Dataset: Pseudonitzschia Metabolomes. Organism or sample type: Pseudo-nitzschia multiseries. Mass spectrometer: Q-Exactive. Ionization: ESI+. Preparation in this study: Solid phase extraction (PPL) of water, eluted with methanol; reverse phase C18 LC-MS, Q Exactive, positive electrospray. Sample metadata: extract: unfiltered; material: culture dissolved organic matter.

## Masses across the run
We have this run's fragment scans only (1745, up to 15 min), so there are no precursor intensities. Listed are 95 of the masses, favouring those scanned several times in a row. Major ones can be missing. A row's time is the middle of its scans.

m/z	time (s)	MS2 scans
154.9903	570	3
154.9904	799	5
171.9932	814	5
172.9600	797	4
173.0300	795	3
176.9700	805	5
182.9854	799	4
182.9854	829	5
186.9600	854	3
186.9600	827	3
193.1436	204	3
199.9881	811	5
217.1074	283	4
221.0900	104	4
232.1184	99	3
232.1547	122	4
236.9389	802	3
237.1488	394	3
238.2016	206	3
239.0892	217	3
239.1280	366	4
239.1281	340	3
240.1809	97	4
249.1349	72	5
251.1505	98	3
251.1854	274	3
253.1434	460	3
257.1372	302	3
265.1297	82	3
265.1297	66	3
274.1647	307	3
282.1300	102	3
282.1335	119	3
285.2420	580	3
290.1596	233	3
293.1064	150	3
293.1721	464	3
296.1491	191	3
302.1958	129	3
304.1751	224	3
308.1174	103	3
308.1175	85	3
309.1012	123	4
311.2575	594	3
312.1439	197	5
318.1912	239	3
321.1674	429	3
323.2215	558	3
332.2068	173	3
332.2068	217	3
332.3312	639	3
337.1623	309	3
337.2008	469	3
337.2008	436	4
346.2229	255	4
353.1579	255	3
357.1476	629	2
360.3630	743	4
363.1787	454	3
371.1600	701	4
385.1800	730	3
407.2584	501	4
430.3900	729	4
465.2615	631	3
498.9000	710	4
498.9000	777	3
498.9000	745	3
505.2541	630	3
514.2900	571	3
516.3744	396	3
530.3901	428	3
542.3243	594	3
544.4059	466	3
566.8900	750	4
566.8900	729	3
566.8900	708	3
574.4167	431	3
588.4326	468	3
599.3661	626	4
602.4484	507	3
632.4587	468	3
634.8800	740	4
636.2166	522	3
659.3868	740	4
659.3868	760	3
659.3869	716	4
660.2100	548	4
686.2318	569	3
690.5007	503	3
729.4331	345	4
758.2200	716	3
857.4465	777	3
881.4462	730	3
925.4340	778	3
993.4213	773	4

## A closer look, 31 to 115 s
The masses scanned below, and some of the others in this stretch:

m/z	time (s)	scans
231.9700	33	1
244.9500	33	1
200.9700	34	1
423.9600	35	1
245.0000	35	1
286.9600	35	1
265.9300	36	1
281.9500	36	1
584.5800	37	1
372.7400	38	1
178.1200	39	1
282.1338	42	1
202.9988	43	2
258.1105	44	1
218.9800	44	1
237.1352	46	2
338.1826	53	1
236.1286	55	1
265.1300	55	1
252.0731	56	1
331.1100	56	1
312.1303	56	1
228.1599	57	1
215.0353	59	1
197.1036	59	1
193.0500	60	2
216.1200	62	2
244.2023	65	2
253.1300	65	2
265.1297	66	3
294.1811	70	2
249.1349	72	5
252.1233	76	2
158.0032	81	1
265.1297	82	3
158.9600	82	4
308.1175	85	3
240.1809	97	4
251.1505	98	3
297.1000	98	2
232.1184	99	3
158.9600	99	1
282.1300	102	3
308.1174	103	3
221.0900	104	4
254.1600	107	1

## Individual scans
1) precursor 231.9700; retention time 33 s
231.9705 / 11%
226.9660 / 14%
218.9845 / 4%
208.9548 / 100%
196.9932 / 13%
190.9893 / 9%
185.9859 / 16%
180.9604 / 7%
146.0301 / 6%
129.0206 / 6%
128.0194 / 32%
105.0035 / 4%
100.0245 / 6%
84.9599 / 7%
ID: Reads as inorganic or metal-containing ion. Confidence 0.80.

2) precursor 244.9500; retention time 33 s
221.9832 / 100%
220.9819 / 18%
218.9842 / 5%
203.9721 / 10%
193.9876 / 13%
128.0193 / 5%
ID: Reads as inorganic or metal-containing ion. Confidence 0.80.

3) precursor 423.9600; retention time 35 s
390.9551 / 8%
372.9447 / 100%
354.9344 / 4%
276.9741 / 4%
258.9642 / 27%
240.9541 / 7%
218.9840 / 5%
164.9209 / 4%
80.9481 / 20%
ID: Reads as inorganic or metal-containing ion. Confidence 0.80.

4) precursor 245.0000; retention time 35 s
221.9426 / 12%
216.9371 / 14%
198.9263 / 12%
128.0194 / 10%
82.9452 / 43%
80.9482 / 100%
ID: Reads as inorganic or metal-containing ion. Confidence 0.80.

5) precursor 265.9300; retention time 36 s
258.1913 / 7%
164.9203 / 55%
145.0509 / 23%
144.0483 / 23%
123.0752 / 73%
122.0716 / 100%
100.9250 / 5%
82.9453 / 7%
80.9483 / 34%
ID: Reads as inorganic or metal-containing ion. This scan alone may not settle the call. Confidence 0.78.

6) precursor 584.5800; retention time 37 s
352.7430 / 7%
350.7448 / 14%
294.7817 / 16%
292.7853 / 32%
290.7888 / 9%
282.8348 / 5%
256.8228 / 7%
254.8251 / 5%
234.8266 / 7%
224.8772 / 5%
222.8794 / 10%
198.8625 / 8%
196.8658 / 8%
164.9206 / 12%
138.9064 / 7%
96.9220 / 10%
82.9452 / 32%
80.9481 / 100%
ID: Reads as inorganic or metal-containing ion. Confidence 0.80.

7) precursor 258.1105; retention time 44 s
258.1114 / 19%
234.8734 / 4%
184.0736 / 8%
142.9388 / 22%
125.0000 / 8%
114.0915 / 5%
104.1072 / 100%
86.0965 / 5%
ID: The ion is C8H21NO6P+. Confidence 0.98.

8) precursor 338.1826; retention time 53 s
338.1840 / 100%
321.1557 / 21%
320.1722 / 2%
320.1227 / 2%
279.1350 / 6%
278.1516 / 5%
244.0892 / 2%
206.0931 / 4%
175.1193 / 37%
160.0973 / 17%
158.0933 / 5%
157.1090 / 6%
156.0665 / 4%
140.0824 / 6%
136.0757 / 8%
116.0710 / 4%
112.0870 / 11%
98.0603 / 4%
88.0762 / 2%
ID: C15H24N5O4+; most likely C15H23N5O4 as [M+H]+. No structure assigned. Confidence 0.98. Class: Carboxylic acids and derivatives.
Candidates for C15H23N5O4 [M+H]+, with the chance of each:
- Arginyltyrosine, N=C(N)NCCCC(N)C(=O)NC(Cc1ccc(O)cc1)C(=O)O (0.44)
- Kyotorphin, N=C(N)NCCCC(NC(=O)C(N)Cc1ccc(O)cc1)C(=O)O (0.25)
- none of these (0.31)

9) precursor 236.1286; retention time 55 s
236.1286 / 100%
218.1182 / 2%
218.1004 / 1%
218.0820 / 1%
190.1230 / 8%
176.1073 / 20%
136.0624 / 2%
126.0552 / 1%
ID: The ion is C13H18NO3+. Confidence 0.92.

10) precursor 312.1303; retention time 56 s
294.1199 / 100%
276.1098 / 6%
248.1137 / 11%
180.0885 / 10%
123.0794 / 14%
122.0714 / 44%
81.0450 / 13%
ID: Formula only (level 4): C12H17N5O5, [M+H]+.

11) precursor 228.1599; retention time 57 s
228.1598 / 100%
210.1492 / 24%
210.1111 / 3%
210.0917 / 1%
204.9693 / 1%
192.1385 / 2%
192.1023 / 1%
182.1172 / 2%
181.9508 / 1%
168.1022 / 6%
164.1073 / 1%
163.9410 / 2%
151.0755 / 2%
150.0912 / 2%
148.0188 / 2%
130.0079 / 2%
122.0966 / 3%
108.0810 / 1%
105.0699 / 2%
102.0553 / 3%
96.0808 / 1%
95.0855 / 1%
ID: The ion is C12H22NO3+. Confidence 0.98.

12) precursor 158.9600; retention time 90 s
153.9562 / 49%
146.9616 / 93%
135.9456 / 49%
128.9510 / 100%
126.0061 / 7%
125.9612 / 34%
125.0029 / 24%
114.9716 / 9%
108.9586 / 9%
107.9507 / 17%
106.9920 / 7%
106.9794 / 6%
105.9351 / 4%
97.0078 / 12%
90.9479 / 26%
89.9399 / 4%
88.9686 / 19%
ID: Reads as inorganic or metal-containing ion. Confidence 0.80.

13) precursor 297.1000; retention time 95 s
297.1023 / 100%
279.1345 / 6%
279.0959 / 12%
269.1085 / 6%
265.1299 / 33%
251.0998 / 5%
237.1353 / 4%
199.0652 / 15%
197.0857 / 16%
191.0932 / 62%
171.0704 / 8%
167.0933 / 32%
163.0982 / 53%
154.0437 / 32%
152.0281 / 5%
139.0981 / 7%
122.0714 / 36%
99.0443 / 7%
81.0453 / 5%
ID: Tentative composition C12H17N4O3S+. Confidence 0.59.

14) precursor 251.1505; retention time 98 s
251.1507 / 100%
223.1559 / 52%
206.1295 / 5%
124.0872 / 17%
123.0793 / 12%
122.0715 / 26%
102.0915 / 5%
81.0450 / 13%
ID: C12H19N4O2+; most likely C12H18N4O2 as [M+H]+. No structure assigned. Confidence 0.74.
Candidates for C12H18N4O2 [M+H]+, with the chance of each:
- CC(=CCCO)N(C=O)Cc1cnc(C)nc1N (0.19)
- CCC(=O)C(C)N(C=O)Cc1cnc(C)nc1N (in silico) (0.09)
- none of these (0.72)

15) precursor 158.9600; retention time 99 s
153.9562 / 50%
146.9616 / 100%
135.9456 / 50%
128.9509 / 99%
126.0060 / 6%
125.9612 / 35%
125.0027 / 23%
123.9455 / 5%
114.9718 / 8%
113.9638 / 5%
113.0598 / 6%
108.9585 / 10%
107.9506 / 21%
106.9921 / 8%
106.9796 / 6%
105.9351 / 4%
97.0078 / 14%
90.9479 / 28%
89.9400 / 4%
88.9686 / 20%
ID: Reads as inorganic or metal-containing ion. Confidence 0.80.

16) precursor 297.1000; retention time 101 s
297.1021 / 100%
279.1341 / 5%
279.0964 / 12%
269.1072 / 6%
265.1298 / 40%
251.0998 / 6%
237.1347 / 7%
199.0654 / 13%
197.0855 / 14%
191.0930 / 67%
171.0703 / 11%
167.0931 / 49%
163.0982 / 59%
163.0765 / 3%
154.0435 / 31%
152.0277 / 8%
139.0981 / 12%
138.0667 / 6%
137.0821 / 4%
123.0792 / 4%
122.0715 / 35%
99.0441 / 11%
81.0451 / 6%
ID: C12H17N4O3S+; most likely C12H16N4O3S as [M+H]+. No structure assigned. Confidence 0.72.

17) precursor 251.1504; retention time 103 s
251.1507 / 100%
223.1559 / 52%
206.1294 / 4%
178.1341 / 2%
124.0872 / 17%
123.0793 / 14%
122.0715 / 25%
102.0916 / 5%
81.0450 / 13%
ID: C12H19N4O2+; most likely C12H18N4O2 as [M+H]+. No structure assigned. Confidence 0.74. Class: Diazines.
Candidates for C12H18N4O2 [M+H]+, with the chance of each:
- CC(=CCCO)N(C=O)Cc1cnc(C)nc1N (0.19)
- CCC(=O)C(C)N(C=O)Cc1cnc(C)nc1N (in silico) (0.09)
- none of these (0.72)

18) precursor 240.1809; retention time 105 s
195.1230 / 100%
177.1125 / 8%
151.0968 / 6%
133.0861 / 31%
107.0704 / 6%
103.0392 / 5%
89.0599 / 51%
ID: Likely 3,6,9,12-Tetraoxatetradecan-1-ol, CCOCCOCCOCCOCCO (C10H22O5, [M+NH4]+). Confidence 0.73.
Candidates for C10H22O5 [M+NH4]+, with the chance of each:
- 3,6,9,12-Tetraoxatetradecan-1-ol, CCOCCOCCOCCOCCO (0.73)
- none of these (0.27)

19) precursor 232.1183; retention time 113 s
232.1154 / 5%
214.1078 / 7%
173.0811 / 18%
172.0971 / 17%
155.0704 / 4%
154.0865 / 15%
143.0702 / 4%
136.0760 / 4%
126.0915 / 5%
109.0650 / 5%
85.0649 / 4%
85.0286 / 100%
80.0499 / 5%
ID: C10H18NO5+; most likely C10H17NO5 as [M+H]+. No structure assigned. This scan alone may not settle the call. Confidence 0.71.

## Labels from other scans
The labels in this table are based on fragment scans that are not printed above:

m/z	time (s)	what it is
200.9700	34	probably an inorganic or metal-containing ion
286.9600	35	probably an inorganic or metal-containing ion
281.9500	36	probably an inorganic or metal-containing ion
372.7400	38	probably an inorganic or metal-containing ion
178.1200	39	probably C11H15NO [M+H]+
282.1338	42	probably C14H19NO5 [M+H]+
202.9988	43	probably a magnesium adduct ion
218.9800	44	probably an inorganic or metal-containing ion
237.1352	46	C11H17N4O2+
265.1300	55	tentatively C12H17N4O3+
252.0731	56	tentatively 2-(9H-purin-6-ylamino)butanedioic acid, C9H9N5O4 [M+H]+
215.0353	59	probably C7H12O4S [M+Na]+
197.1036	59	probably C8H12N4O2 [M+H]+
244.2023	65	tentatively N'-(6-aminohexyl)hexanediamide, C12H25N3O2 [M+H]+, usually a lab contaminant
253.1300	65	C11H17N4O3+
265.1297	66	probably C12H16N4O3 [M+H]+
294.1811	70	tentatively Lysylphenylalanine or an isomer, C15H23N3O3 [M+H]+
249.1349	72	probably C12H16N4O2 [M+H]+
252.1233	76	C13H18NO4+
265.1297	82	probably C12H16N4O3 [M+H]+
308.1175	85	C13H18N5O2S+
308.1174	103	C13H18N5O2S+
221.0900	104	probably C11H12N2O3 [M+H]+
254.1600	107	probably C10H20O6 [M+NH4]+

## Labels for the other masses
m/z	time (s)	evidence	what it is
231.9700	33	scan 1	probably an inorganic or metal-containing ion
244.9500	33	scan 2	probably an inorganic or metal-containing ion
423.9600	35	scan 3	probably an inorganic or metal-containing ion
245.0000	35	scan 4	probably an inorganic or metal-containing ion
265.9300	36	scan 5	probably an inorganic or metal-containing ion
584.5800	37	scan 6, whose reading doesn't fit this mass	no label
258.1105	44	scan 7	C8H21NO6P+
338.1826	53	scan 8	probably C15H23N5O4 [M+H]+
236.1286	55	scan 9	C13H18NO3+
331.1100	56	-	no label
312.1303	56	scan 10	probably C12H17N5O5 [M+H]+
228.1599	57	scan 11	C12H22NO3+
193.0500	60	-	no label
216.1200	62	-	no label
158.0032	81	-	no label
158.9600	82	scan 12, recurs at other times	probably an inorganic or metal-containing ion (perhaps background, or a peak's tail)
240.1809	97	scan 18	likely 3,6,9,12-Tetraoxatetradecan-1-ol, C10H22O5 [M+NH4]+, usually a lab contaminant
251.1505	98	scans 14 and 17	probably C12H18N4O2 [M+H]+
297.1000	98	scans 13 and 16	probably C12H16N4O3S [M+H]+
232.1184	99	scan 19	probably C10H17NO5 [M+H]+
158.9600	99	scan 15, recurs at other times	probably an inorganic or metal-containing ion (perhaps background, or a peak's tail)
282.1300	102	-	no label